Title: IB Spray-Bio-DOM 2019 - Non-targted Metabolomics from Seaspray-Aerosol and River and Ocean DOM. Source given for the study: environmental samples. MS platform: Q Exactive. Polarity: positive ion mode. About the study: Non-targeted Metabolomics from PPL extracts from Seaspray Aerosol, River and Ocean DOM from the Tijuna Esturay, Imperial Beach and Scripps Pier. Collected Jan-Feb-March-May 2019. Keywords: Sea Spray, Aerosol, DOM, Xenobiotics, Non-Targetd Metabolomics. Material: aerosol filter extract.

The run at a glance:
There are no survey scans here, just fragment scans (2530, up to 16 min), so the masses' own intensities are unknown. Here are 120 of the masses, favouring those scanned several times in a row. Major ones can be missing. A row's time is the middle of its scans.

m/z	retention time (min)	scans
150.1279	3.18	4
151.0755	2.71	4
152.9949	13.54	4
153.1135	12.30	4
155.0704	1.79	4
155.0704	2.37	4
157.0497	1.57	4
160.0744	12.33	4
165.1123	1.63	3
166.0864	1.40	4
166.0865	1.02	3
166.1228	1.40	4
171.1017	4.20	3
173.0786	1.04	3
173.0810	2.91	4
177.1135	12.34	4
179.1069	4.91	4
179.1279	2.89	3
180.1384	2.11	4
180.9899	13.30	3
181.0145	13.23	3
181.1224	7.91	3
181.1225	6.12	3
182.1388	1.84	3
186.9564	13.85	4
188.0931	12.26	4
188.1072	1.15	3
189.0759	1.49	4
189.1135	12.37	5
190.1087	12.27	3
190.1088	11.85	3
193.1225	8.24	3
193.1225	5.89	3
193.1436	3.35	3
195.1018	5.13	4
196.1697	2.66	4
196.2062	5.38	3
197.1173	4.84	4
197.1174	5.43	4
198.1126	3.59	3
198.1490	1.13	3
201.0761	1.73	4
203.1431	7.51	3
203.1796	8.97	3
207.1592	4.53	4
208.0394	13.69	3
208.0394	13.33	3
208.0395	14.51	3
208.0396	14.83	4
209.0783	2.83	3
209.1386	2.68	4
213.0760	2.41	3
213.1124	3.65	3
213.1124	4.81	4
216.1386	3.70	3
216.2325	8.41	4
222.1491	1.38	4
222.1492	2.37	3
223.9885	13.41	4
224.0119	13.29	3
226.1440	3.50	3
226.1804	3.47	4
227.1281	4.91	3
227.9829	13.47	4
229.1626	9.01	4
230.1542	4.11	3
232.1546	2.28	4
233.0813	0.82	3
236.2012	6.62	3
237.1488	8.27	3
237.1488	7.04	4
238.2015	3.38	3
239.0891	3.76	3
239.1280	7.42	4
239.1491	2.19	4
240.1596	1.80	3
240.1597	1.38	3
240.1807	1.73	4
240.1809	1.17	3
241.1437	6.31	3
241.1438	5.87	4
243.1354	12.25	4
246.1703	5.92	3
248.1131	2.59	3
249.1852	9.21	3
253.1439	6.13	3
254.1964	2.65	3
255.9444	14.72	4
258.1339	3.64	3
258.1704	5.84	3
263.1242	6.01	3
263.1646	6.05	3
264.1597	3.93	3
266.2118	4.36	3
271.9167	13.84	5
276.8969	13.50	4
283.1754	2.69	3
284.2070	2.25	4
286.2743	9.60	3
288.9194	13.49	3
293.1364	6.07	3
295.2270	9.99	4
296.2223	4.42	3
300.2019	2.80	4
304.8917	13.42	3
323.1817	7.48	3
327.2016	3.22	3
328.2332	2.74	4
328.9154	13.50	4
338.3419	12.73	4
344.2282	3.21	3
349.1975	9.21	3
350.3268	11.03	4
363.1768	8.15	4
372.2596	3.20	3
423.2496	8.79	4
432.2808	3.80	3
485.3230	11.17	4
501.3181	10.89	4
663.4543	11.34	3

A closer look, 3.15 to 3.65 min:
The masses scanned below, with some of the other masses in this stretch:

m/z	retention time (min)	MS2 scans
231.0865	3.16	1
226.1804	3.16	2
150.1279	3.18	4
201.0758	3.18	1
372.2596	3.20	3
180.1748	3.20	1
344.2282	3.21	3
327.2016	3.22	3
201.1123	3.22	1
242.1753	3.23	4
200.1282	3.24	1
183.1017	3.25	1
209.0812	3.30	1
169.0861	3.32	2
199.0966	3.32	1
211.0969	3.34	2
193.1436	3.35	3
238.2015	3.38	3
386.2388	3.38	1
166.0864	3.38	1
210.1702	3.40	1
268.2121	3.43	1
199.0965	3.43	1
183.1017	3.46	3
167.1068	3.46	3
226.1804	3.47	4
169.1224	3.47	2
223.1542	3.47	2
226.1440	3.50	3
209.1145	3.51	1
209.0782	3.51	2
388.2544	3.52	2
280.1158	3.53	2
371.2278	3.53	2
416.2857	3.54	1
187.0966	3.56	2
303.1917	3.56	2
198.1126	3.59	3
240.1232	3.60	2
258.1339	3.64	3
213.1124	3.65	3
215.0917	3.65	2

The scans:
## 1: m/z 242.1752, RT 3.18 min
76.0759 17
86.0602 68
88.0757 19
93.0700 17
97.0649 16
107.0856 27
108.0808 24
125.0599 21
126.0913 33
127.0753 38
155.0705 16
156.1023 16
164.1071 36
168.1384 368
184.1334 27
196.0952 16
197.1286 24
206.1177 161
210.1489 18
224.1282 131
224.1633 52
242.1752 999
Best ion formula, uncertain: C13H24NO3+. Confidence 0.78.
Annotated peaks: 242.1752 precursor | 210.1489 C12H20NO2+ (CH4O lost) | 184.1334 C10H18NO2+ (C3H6O lost) | 168.1384 C10H18NO+ (C3H6O2 lost) | 164.1071 C10H14NO+ | 156.1023 C8H14NO2+ (C5H10O lost) | 155.0705 C8H11O3+ (C5H13N lost) | 127.0753 C7H11O2+ | 126.0913 C7H12NO+ | 125.0599 C7H9O2+ | 108.0808 C7H10N+ | 107.0856 C8H11+ | 97.0649 C6H9O+ | 93.0700 C7H9+ | 88.0757 C4H10NO+ | 86.0602 C4H8NO+ | 76.0759 C3H10NO+

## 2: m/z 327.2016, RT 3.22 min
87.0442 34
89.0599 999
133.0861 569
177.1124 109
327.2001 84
C14H30O8, seen as [M+H]+; assigned to heptaethylene glycol, OCCOCCOCCOCCOCCOCCOCCO. Confidence 0.97. Class: Organooxygen compounds.
Annotated peaks: 327.2001 precursor | 177.1124 C8H17O4+ (*CCOCCOCCOCCO) | 89.0599 C4H9O2+ (*CCOCCO)
Possible structures for C14H30O8 [M+H]+ (probability): heptaethylene glycol, OCCOCCOCCOCCOCCOCCOCCO, p=97% | none of these, p=3%

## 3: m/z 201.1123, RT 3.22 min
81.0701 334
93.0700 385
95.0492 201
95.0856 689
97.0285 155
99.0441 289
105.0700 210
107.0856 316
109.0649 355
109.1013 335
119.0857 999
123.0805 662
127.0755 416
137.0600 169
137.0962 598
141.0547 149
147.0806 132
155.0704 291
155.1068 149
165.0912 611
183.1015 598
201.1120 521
The ion is C10H17O4+. Confidence 0.99.
Annotated peaks: 201.1120 precursor | 183.1015 C10H15O3+ (H2O lost) | 165.0912 C10H13O2+ (2 H2O lost) | 155.1068 C9H15O2+ (CH2O2 lost) | 155.0704 C8H11O3+ (C2H6O lost) | 147.0806 C10H11O+ (3 H2O lost) | 141.0547 C7H9O3+ (C3H8O lost) | 137.0962 C9H13O+ (CH2O2 + H2O lost) | 137.0600 C8H9O2+ | 127.0755 C7H11O2+ (C3H6O2 lost) | 119.0857 C9H11+ | 109.1013 C8H13+ (C2H4O4 lost) | 109.0649 C7H9O+ (C3H8O3 lost) | 107.0856 C8H11+ (C2H6O4 lost) | 105.0700 C8H9+ | 99.0441 C5H7O2+ | 97.0285 C5H5O2+ | 95.0856 C7H11+ | 95.0492 C6H7O+ | 93.0700 C7H9+ | 81.0701 C6H9+

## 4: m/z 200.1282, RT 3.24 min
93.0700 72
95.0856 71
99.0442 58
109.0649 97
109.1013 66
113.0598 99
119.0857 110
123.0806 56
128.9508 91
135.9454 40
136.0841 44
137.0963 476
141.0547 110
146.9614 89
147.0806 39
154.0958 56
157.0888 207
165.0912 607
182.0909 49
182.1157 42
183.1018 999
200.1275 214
Ion C10H18NO3+, likely [M+NH4]+ of C10H14O3; structure open. Confidence 0.93.
Annotated peaks: 200.1275 precursor | 183.1018 C10H15O3+ (NH3 lost) | 165.0912 C10H13O2+ (H2O + NH3 lost) | 141.0547 C7H9O3+ (C3H9N lost) | 137.0963 C9H13O+ (CH5NO2 lost) | 119.0857 C9H11+ | 113.0598 C6H9O2+ (C4H9NO lost) | 109.1013 C8H13+ (C2H5NO3 lost) | 109.0649 C7H9O+ (C3H9NO2 lost) | 99.0442 C5H7O2+ | 95.0856 C7H11+ | 93.0700 C7H9+

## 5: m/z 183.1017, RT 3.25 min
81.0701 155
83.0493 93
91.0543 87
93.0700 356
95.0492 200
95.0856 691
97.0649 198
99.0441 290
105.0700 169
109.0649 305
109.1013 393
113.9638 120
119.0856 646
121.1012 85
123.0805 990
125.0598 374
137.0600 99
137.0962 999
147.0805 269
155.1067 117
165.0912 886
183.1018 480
The ion is C10H15O3+. Confidence 1.00.
Annotated peaks: 183.1018 precursor | 165.0912 C10H13O2+ (H2O lost) | 155.1067 C9H15O2+ (CO lost) | 147.0805 C10H11O+ (2 H2O lost) | 137.0962 C9H13O+ (CH2O2 lost) | 137.0600 C8H9O2+ (C2H6O lost) | 125.0598 C7H9O2+ (C3H6O lost) | 119.0856 C9H11+ (CH2O2 + H2O lost) | 109.1013 C8H13+ (C2H2O3 lost) | 109.0649 C7H9O+ (C3H6O2 lost) | 105.0700 C8H9+ (C2H6O3 lost) | 99.0441 C5H7O2+ (C5H8O lost) | 97.0649 C6H9O+ (C4H6O2 lost) | 95.0856 C7H11+ (C3H4O3 lost) | 95.0492 C6H7O+ (C4H8O2 lost) | 93.0700 C7H9+ (C3H6O3 lost) | 91.0543 C7H7+ (C3H8O3 lost) | 83.0493 C5H7O+ | 81.0701 C6H9+

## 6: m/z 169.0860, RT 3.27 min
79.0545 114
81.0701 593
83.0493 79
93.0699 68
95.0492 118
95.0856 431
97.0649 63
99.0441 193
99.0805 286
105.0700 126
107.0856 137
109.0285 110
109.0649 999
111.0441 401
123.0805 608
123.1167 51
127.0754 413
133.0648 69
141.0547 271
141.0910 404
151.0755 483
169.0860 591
The ion is C9H13O3+. Confidence 1.00.
Annotated peaks: 169.0860 precursor | 151.0755 C9H11O2+ (H2O lost) | 141.0910 C8H13O2+ (CO lost) | 141.0547 C7H9O3+ (C2H4 lost) | 133.0648 C9H9O+ (2 H2O lost) | 127.0754 C7H11O2+ (C2H2O lost) | 111.0441 C6H7O2+ (C3H6O lost) | 109.0649 C7H9O+ (C2H4O2 lost) | 109.0285 C6H5O2+ (C3H8O lost) | 107.0856 C8H11+ (CH2O3 lost) | 105.0700 C8H9+ (CH2O2 + H2O lost) | 99.0805 C6H11O+ (C3H2O2 lost) | 99.0441 C5H7O2+ (C4H6O lost) | 97.0649 C6H9O+ (C3H4O2 lost) | 95.0856 C7H11+ (C2H2O3 lost) | 95.0492 C6H7O+ (C3H6O2 lost) | 93.0699 C7H9+ (C2H4O3 lost) | 83.0493 C5H7O+ (C4H6O2 lost) | 81.0701 C6H9+ (C3H4O3 lost) | 79.0545 C6H7+ (C3H6O3 lost)
Possible structures for C9H12O3 [M+H]+ (probability): 3-methyl-2-(3-oxobutyl)-2H-furan-5-one, CC(=O)CCC1OC(=O)C=C1C, p=16% | Epoxyoxophorone, CC1(C)CC(=O)C2OC2(C)C1=O, p=4% | 2-(3-oxobutyl)cyclopentane-1,3-dione, CC(=O)CCC1C(=O)CCC1=O, p=3% | CC(=O)CCC1=C(C)COC1=O (in silico), p=3% | none of these, p=74%

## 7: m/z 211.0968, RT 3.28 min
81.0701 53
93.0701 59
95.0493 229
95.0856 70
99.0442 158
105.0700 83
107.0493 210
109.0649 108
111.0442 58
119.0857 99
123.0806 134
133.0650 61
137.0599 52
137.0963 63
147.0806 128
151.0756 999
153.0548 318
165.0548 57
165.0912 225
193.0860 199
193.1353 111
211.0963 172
The ion is C11H15O4+. Confidence 1.00.
Annotated peaks: 211.0963 precursor | 193.0860 C11H13O3+ (H2O lost) | 165.0912 C10H13O2+ (CH2O2 lost) | 165.0548 C9H9O3+ (C2H6O lost) | 153.0548 C8H9O3+ (C3H6O lost) | 151.0756 C9H11O2+ (C2H4O2 lost) | 147.0806 C10H11O+ (CH2O2 + H2O lost) | 137.0963 C9H13O+ (C2H2O3 lost) | 137.0599 C8H9O2+ (C3H6O2 lost) | 133.0650 C9H9O+ (C2H6O3 lost) | 119.0857 C9H11+ (C2H4O4 lost) | 111.0442 C6H7O2+ | 109.0649 C7H9O+ | 107.0493 C7H7O+ | 105.0700 C8H9+ | 99.0442 C5H7O2+ | 95.0856 C7H11+ | 95.0493 C6H7O+ | 93.0701 C7H9+ | 81.0701 C6H9+
Possible structures for C11H14O4 [M+H]+ (probability): 3-[5-(3-oxobutyl)furan-2-yl]propanoic acid, CC(=O)CCc1ccc(CCC(=O)O)o1, p=12% | none of these, p=88%

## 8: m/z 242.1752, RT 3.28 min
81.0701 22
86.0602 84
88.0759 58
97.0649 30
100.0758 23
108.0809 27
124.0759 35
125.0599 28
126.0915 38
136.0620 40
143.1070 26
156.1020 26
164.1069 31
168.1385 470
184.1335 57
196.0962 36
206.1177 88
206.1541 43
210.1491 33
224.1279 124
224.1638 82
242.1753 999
Best ion formula, uncertain: C13H24NO3+. Confidence 0.78.
Annotated peaks: 242.1753 precursor | 224.1638 C13H22NO2+ (H2O lost) | 210.1491 C12H20NO2+ (CH4O lost) | 206.1541 C13H20NO+ (2 H2O lost) | 184.1335 C10H18NO2+ (C3H6O lost) | 168.1385 C10H18NO+ (C3H6O2 lost) | 164.1069 C10H14NO+ | 156.1020 C8H14NO2+ (C5H10O lost) | 143.1070 C8H15O2+ (C5H9NO lost) | 126.0915 C7H12NO+ | 125.0599 C7H9O2+ | 124.0759 C7H10NO+ | 108.0809 C7H10N+ | 100.0758 C5H10NO+ | 97.0649 C6H9O+ | 88.0759 C4H10NO+ | 86.0602 C4H8NO+ | 81.0701 C6H9+

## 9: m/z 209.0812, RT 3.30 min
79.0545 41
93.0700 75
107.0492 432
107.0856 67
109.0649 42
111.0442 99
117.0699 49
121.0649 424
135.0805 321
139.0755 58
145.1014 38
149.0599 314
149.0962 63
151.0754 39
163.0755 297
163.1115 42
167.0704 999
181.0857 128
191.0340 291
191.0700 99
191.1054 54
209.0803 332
The ion is C11H13O4+. Confidence 1.00.
Annotated peaks: 209.0803 precursor | 191.0700 C11H11O3+ (H2O lost) | 181.0857 C10H13O3+ (CO lost) | 167.0704 C9H11O3+ (C2H2O lost) | 163.0755 C10H11O2+ (CH2O2 lost) | 149.0599 C9H9O2+ (C2H4O2 lost) | 139.0755 C8H11O2+ (C3H2O2 lost) | 135.0805 C9H11O+ (C2H2O3 lost) | 121.0649 C8H9O+ (C3H4O3 lost) | 117.0699 C9H9+ (C2H4O4 lost) | 111.0442 C6H7O2+ (C5H6O2 lost) | 109.0649 C7H9O+ | 107.0856 C8H11+ | 107.0492 C7H7O+ | 93.0700 C7H9+ | 79.0545 C6H7+

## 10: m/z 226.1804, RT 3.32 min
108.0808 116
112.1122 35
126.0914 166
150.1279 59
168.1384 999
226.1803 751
Ion C13H24NO2+, likely [M+H]+ of C13H23NO2; structure open. Confidence 0.95.
Annotated peaks: 226.1803 precursor | 168.1384 C10H18NO+ (C3H6O lost) | 150.1279 C10H16N+ (C3H8O2 lost) | 126.0914 C7H12NO+ | 108.0808 C7H10N+

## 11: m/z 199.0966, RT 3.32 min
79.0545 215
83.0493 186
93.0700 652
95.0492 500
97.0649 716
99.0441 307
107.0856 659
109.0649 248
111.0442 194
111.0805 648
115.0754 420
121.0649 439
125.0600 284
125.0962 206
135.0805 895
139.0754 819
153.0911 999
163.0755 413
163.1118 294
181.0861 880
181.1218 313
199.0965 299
Ion C10H15O4+, likely [M+H]+ of C10H14O4; structure open. Confidence 0.84.
Annotated peaks: 199.0965 precursor | 181.0861 C10H13O3+ (H2O lost) | 163.0755 C10H11O2+ (2 H2O lost) | 153.0911 C9H13O2+ (CH2O2 lost) | 139.0754 C8H11O2+ (C2H4O2 lost) | 135.0805 C9H11O+ (CH2O2 + H2O lost) | 125.0962 C8H13O+ (C2H2O3 lost) | 125.0600 C7H9O2+ (C3H6O2 lost) | 121.0649 C8H9O+ (C2H6O3 lost) | 115.0754 C6H11O2+ (C4H4O2 lost) | 111.0805 C7H11O+ (C3H4O3 lost) | 111.0442 C6H7O2+ (C4H8O2 lost) | 109.0649 C7H9O+ (C3H6O3 lost) | 107.0856 C8H11+ (C2H4O4 lost) | 99.0441 C5H7O2+ | 97.0649 C6H9O+ | 95.0492 C6H7O+ | 93.0700 C7H9+ | 83.0493 C5H7O+ | 79.0545 C6H7+

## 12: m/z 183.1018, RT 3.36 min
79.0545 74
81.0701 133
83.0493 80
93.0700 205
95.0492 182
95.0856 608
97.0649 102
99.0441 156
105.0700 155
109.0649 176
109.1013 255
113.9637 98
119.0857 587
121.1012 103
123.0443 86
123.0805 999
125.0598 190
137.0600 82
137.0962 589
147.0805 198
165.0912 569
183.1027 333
The ion is C10H15O3+. Confidence 1.00.
Annotated peaks: 183.1027 precursor | 165.0912 C10H13O2+ (H2O lost) | 147.0805 C10H11O+ (2 H2O lost) | 137.0962 C9H13O+ (CH2O2 lost) | 137.0600 C8H9O2+ (C2H6O lost) | 125.0598 C7H9O2+ (C3H6O lost) | 123.0443 C7H7O2+ (C3H8O lost) | 119.0857 C9H11+ (CH2O2 + H2O lost) | 109.1013 C8H13+ (C2H2O3 lost) | 109.0649 C7H9O+ (C3H6O2 lost) | 105.0700 C8H9+ (C2H6O3 lost) | 99.0441 C5H7O2+ (C5H8O lost) | 97.0649 C6H9O+ (C4H6O2 lost) | 95.0856 C7H11+ (C3H4O3 lost) | 95.0492 C6H7O+ (C4H8O2 lost) | 93.0700 C7H9+ (C3H6O3 lost) | 83.0493 C5H7O+ | 81.0701 C6H9+ | 79.0545 C6H7+

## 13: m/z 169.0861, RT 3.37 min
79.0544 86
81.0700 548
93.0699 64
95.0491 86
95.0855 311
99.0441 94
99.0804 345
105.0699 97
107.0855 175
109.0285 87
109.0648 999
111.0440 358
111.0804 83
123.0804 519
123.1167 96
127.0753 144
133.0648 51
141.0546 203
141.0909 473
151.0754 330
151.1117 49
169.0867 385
The ion is C9H13O3+. Confidence 0.99.
Annotated peaks: 169.0867 precursor | 151.0754 C9H11O2+ (H2O lost) | 141.0909 C8H13O2+ (CO lost) | 141.0546 C7H9O3+ (C2H4 lost) | 133.0648 C9H9O+ (2 H2O lost) | 127.0753 C7H11O2+ (C2H2O lost) | 111.0804 C7H11O+ (C2H2O2 lost) | 111.0440 C6H7O2+ (C3H6O lost) | 109.0648 C7H9O+ (C2H4O2 lost) | 109.0285 C6H5O2+ (C3H8O lost) | 107.0855 C8H11+ (CH2O3 lost) | 105.0699 C8H9+ (CH2O2 + H2O lost) | 99.0804 C6H11O+ (C3H2O2 lost) | 99.0441 C5H7O2+ (C4H6O lost) | 95.0855 C7H11+ (C2H2O3 lost) | 95.0491 C6H7O+ (C3H6O2 lost) | 93.0699 C7H9+ (C2H4O3 lost) | 81.0700 C6H9+ (C3H4O3 lost) | 79.0544 C6H7+ (C3H6O3 lost)

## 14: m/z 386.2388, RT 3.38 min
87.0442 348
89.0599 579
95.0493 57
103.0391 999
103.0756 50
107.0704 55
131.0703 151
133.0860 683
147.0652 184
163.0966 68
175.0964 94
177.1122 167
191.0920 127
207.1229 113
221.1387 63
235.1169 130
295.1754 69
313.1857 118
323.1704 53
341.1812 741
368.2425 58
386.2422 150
Ion C16H36NO9+, likely [M+NH4]+ of C16H32O9; structure open. Confidence 0.96.
Annotated peaks: 386.2422 precursor | 341.1812 C14H29O9+ (C2H7N lost) | 323.1704 C14H27O8+ | 313.1857 C13H29O8+ (C3H7NO lost) | 295.1754 C13H27O7+ (C3H9NO2 lost) | 221.1387 C10H21O5+ | 207.1229 C9H19O5+ | 191.0920 C8H15O5+ | 177.1122 C8H17O4+ | 175.0964 C8H15O4+ | 163.0966 C7H15O4+ | 147.0652 C6H11O4+ | 131.0703 C6H11O3+ | 107.0704 C4H11O3+ | 103.0756 C5H11O2+ | 103.0391 C4H7O3+ | 95.0493 C6H7O+ | 89.0599 C4H9O2+ | 87.0442 C4H7O2+
Possible structures for C16H32O9 [M+NH4]+ (probability): CCOC(=O)COCCOCCOCCOCCOCCOCCO, p=14% | none of these, p=86%

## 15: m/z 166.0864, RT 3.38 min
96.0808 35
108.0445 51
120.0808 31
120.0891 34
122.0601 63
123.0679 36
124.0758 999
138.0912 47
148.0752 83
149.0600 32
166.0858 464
The ion is C9H12NO2+. Confidence 0.99.
Annotated peaks: 166.0858 precursor | 148.0752 C9H10NO+ (H2O lost) | 138.0912 C8H12NO+ (CO lost) | 124.0758 C7H10NO+ (C2H2O lost) | 122.0601 C7H8NO+ (C2H4O lost) | 108.0445 C6H6NO+ (C3H6O lost)

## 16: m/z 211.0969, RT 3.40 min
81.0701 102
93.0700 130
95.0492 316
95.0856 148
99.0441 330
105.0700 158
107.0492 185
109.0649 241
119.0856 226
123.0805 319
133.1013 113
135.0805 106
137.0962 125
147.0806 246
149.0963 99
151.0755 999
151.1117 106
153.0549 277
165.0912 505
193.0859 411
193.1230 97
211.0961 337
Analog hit: artemisinin | CC1CCC2C(C)C(=O)OC3OC4(C)CCC1C32OO4 | [M+H-H2O]+ | delta -54.0470 | -C4H6. That gives C11H15O4+. Treat the relationship as a lead only.
Annotated peaks: 211.0961 precursor | 193.0859 C11H13O3+ (H2O lost) | 165.0912 C10H13O2+ (CH2O2 lost) | 153.0549 C8H9O3+ (C3H6O lost) | 151.0755 C9H11O2+ (C2H4O2 lost) | 149.0963 C10H13O+ (CH2O3 lost) | 147.0806 C10H11O+ (CH2O2 + H2O lost) | 137.0962 C9H13O+ (C2H2O3 lost) | 135.0805 C9H11O+ (C2H4O3 lost) | 119.0856 C9H11+ (C2H4O4 lost) | 109.0649 C7H9O+ | 107.0492 C7H7O+ | 105.0700 C8H9+ | 99.0441 C5H7O2+ | 95.0856 C7H11+ | 95.0492 C6H7O+ | 93.0700 C7H9+ | 81.0701 C6H9+

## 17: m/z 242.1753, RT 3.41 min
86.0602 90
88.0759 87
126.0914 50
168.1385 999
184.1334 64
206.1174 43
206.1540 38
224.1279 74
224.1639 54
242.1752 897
Ion C13H24NO3+, likely [M+H]+ of C13H23NO3; structure open. Confidence 0.92.
Annotated peaks: 242.1752 precursor | 224.1639 C13H22NO2+ (H2O lost) | 184.1334 C10H18NO2+ (C3H6O lost) | 168.1385 C10H18NO+ (C3H6O2 lost) | 126.0914 C7H12NO+ | 88.0759 C4H10NO+ | 86.0602 C4H8NO+

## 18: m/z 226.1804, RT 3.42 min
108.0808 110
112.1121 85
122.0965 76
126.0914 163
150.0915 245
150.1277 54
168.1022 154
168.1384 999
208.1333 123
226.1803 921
Ion C13H24NO2+, likely [M+H]+ of C13H23NO2; structure open. Confidence 0.92.
Annotated peaks: 226.1803 precursor | 168.1384 C10H18NO+ (C3H6O lost) | 168.1022 C9H14NO2+ (C4H10 lost) | 150.1277 C10H16N+ (C3H8O2 lost) | 126.0914 C7H12NO+ | 122.0965 C8H12N+ | 112.1121 C7H14N+ | 108.0808 C7H10N+

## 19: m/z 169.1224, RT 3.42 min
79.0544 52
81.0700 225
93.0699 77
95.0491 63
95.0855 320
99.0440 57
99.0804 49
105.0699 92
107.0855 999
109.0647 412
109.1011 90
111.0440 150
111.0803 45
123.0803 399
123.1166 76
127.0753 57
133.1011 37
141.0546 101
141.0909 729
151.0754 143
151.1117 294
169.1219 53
The ion is C10H17O2+. Confidence 1.00.
Annotated peaks: 169.1219 precursor | 151.1117 C10H15O+ (H2O lost) | 141.0909 C8H13O2+ (C2H4 lost) | 127.0753 C7H11O2+ (C3H6 lost) | 123.1166 C9H15+ (CH2O2 lost) | 111.0803 C7H11O+ (C3H6O lost) | 111.0440 C6H7O2+ (C4H10 lost) | 109.1011 C8H13+ (C2H4O2 lost) | 109.0647 C7H9O+ (C3H8O lost) | 107.0855 C8H11+ (C2H6O2 lost) | 105.0699 C8H9+ | 99.0804 C6H11O+ (C4H6O lost) | 99.0440 C5H7O2+ (C5H10 lost) | 95.0855 C7H11+ (C3H6O2 lost) | 95.0491 C6H7O+ (C4H10O lost) | 93.0699 C7H9+ (C3H8O2 lost) | 81.0700 C6H9+ (C4H8O2 lost) | 79.0544 C6H7+ (C4H10O2 lost)

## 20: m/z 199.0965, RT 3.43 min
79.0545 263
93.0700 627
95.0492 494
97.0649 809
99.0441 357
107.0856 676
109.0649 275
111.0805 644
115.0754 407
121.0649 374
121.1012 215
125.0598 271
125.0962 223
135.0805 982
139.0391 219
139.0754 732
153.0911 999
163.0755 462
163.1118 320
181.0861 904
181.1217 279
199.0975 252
Ion C10H15O4+, likely [M+H]+ of C10H14O4; structure open. Confidence 0.83.
Annotated peaks: 199.0975 precursor | 181.0861 C10H13O3+ (H2O lost) | 163.0755 C10H11O2+ (2 H2O lost) | 153.0911 C9H13O2+ (CH2O2 lost) | 139.0754 C8H11O2+ (C2H4O2 lost) | 139.0391 C7H7O3+ (C3H8O lost) | 135.0805 C9H11O+ (CH2O2 + H2O lost) | 125.0962 C8H13O+ (C2H2O3 lost) | 125.0598 C7H9O2+ (C3H6O2 lost) | 121.0649 C8H9O+ (C2H6O3 lost) | 115.0754 C6H11O2+ (C4H4O2 lost) | 111.0805 C7H11O+ (C3H4O3 lost) | 109.0649 C7H9O+ (C3H6O3 lost) | 107.0856 C8H11+ (C2H4O4 lost) | 99.0441 C5H7O2+ | 97.0649 C6H9O+ | 95.0492 C6H7O+ | 93.0700 C7H9+ | 79.0545 C6H7+

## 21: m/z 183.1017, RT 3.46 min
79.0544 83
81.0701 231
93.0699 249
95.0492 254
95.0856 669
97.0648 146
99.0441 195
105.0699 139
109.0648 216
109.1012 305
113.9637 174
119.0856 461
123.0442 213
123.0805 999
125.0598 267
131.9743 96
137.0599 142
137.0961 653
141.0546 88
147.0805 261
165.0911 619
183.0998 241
The ion is C10H15O3+. Confidence 1.00.
Annotated peaks: 183.0998 precursor | 165.0911 C10H13O2+ (H2O lost) | 147.0805 C10H11O+ (2 H2O lost) | 141.0546 C7H9O3+ (C3H6 lost) | 137.0961 C9H13O+ (CH2O2 lost) | 137.0599 C8H9O2+ (C2H6O lost) | 125.0598 C7H9O2+ (C3H6O lost) | 123.0442 C7H7O2+ (C3H8O lost) | 119.0856 C9H11+ (CH2O2 + H2O lost) | 109.1012 C8H13+ (C2H2O3 lost) | 109.0648 C7H9O+ (C3H6O2 lost) | 105.0699 C8H9+ (C2H6O3 lost) | 99.0441 C5H7O2+ (C5H8O lost) | 97.0648 C6H9O+ (C4H6O2 lost) | 95.0856 C7H11+ (C3H4O3 lost) | 95.0492 C6H7O+ (C4H8O2 lost) | 93.0699 C7H9+ (C3H6O3 lost) | 81.0701 C6H9+ | 79.0544 C6H7+

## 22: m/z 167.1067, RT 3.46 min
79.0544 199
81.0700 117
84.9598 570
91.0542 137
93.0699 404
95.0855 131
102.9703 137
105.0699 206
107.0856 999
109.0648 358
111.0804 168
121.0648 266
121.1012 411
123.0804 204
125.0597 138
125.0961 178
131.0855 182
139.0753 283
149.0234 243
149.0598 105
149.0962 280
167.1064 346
The ion is C10H15O2+. Confidence 1.00.
Annotated peaks: 167.1064 precursor | 149.0962 C10H13O+ (H2O lost) | 139.0753 C8H11O2+ (C2H4 lost) | 131.0855 C10H11+ (2 H2O lost) | 125.0961 C8H13O+ (C2H2O lost) | 125.0597 C7H9O2+ (C3H6 lost) | 121.0648 C8H9O+ (C2H6O lost) | 111.0804 C7H11O+ (C3H4O lost) | 109.0648 C7H9O+ (C3H6O lost) | 107.0856 C8H11+ (C2H4O2 lost) | 105.0699 C8H9+ (C2H6O2 lost) | 95.0855 C7H11+ (C3H4O2 lost) | 93.0699 C7H9+ (C3H6O2 lost) | 91.0542 C7H7+ (C3H8O2 lost) | 81.0700 C6H9+ (C4H6O2 lost) | 79.0544 C6H7+ (C4H8O2 lost)

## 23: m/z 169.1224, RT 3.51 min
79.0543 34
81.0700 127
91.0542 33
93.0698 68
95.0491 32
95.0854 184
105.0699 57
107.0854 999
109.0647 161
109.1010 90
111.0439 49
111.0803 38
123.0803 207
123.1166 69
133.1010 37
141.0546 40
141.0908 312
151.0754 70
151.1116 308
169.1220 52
Ion C10H17O2+, likely [M+H]+ of C10H16O2; structure open. Confidence 0.96.
Annotated peaks: 169.1220 precursor | 151.1116 C10H15O+ (H2O lost) | 141.0908 C8H13O2+ (C2H4 lost) | 123.1166 C9H15+ (CH2O2 lost) | 111.0439 C6H7O2+ (C4H10 lost) | 109.1010 C8H13+ (C2H4O2 lost) | 109.0647 C7H9O+ (C3H8O lost) | 107.0854 C8H11+ (C2H6O2 lost) | 105.0699 C8H9+ | 95.0854 C7H11+ (C3H6O2 lost) | 93.0698 C7H9+ (C3H8O2 lost) | 81.0700 C6H9+ (C4H8O2 lost)

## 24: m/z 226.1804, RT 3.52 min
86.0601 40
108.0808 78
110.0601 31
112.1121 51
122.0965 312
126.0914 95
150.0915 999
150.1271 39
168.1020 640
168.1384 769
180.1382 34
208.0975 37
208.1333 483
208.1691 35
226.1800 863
Best ion formula, uncertain: C13H24NO2+. Confidence 0.63.
Annotated peaks: 226.1800 precursor | 168.1384 C10H18NO+ (C3H6O lost) | 168.1020 C9H14NO2+ (C4H10 lost) | 126.0914 C7H12NO+ | 122.0965 C8H12N+ | 112.1121 C7H14N+ | 108.0808 C7H10N+ | 86.0601 C4H8NO+

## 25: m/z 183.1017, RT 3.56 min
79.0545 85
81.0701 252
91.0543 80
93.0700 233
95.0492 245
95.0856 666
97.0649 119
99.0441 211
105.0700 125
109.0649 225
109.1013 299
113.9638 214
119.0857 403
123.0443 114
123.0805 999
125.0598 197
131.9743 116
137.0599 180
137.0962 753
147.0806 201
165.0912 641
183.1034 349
The ion is C10H15O3+. Confidence 1.00.
Annotated peaks: 183.1034 precursor | 165.0912 C10H13O2+ (H2O lost) | 147.0806 C10H11O+ (2 H2O lost) | 137.0962 C9H13O+ (CH2O2 lost) | 137.0599 C8H9O2+ (C2H6O lost) | 125.0598 C7H9O2+ (C3H6O lost) | 123.0443 C7H7O2+ (C3H8O lost) | 119.0857 C9H11+ (CH2O2 + H2O lost) | 109.1013 C8H13+ (C2H2O3 lost) | 109.0649 C7H9O+ (C3H6O2 lost) | 105.0700 C8H9+ (C2H6O3 lost) | 99.0441 C5H7O2+ (C5H8O lost) | 97.0649 C6H9O+ (C4H6O2 lost) | 95.0856 C7H11+ (C3H4O3 lost) | 95.0492 C6H7O+ (C4H8O2 lost) | 93.0700 C7H9+ (C3H6O3 lost) | 91.0543 C7H7+ (C3H8O3 lost) | 81.0701 C6H9+ | 79.0545 C6H7+

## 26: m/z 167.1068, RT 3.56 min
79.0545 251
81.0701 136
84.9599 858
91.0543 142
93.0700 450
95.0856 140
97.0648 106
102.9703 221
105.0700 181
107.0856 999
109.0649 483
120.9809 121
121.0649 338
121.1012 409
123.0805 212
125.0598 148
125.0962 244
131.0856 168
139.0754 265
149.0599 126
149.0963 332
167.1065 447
Ion C10H15O2+, likely [M+H]+ of C10H14O2; structure open. Confidence 0.81.
Annotated peaks: 167.1065 precursor | 149.0963 C10H13O+ (H2O lost) | 139.0754 C8H11O2+ (C2H4 lost) | 131.0856 C10H11+ (2 H2O lost) | 125.0962 C8H13O+ (C2H2O lost) | 125.0598 C7H9O2+ (C3H6 lost) | 121.0649 C8H9O+ (C2H6O lost) | 109.0649 C7H9O+ (C3H6O lost) | 107.0856 C8H11+ (C2H4O2 lost) | 105.0700 C8H9+ (C2H6O2 lost) | 97.0648 C6H9O+ (C4H6O lost) | 95.0856 C7H11+ (C3H4O2 lost) | 93.0700 C7H9+ (C3H6O2 lost) | 91.0543 C7H7+ (C3H8O2 lost) | 81.0701 C6H9+ (C4H6O2 lost) | 79.0545 C6H7+ (C4H8O2 lost)

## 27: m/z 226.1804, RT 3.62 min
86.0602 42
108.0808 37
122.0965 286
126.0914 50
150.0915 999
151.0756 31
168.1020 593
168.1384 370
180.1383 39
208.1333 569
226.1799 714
Best ion formula, uncertain: C13H24NO2+.

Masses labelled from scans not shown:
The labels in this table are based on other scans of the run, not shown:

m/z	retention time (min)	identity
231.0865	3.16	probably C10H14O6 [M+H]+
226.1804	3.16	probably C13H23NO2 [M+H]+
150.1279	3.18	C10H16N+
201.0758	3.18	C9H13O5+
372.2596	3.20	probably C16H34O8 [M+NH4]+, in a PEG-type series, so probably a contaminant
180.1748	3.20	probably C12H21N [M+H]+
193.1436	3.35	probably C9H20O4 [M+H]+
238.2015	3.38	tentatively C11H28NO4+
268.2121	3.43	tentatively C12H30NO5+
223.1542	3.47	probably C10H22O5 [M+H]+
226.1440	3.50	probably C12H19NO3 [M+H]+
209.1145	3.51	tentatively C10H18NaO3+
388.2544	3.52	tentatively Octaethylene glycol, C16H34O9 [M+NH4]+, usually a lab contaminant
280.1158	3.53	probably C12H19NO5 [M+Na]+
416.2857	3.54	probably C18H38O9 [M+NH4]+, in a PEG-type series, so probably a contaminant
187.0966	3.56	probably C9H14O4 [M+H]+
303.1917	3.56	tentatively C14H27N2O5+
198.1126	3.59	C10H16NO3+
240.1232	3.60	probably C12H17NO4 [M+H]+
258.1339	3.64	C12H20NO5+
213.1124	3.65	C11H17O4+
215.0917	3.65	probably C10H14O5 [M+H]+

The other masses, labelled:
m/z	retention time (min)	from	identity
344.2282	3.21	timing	probably [M+NH4]+ of the molecule that gives 327.2016 (heptaethylene glycol), usually a lab contaminant
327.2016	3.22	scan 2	heptaethylene glycol, C14H30O8 [M+H]+, usually a lab contaminant
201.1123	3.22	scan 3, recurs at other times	C10H17O4+ (perhaps background, or a peak's tail)
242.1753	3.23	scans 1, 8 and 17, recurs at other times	probably C13H23NO3 [M+H]+ (perhaps background, or a peak's tail)
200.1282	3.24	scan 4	probably C10H14O3 [M+NH4]+
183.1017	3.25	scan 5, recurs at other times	C10H15O3+ (perhaps background, or a peak's tail)
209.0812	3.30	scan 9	C11H13O4+
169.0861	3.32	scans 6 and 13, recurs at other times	C9H13O3+ (perhaps background, or a peak's tail)
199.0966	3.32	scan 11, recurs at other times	probably C10H14O4 [M+H]+ (perhaps background, or a peak's tail)
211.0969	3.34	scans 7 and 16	C11H15O4+
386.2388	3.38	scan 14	probably C16H32O9 [M+NH4]+
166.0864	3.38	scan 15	C9H12NO2+
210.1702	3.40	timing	probably [M+NH4]+ of the molecule that gives 193.1436 (C9H20O4)
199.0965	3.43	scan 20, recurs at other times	probably C10H14O4 [M+H]+ (perhaps background, or a peak's tail)
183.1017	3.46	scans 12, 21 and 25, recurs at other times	C10H15O3+ (perhaps background, or a peak's tail)
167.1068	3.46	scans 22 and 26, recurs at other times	probably C10H14O2 [M+H]+ (perhaps background, or a peak's tail)
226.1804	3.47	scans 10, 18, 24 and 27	probably C13H23NO2 [M+H]+
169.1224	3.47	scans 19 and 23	probably C10H16O2 [M+H]+
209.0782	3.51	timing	probably [M+Na]+ of the molecule that gives 187.0966 (C9H14O4)
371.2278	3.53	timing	probably [M+H]+ of the molecule that gives 388.2544 (tentatively Octaethylene glycol), usually a lab contaminant

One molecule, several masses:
- At 3.22 min, 2 masses probably come from one molecule, heptaethylene glycol (C14H30O8), usually a lab contaminant: 327.2016 [M+H]+ and 344.2282 [M+NH4]+.
- At 3.35 min, 2 masses probably come from one molecule, C9H20O4: 193.1436 [M+H]+ and 210.1702 [M+NH4]+.
- At 3.52 min, 2 masses probably come from one molecule, tentatively Octaethylene glycol (C16H34O9), usually a lab contaminant: 388.2544 [M+NH4]+ and 371.2278 [M+H]+.
- At 3.56 min, 2 masses probably come from one molecule, C9H14O4: 187.0966 [M+H]+ and 209.0782 [M+Na]+.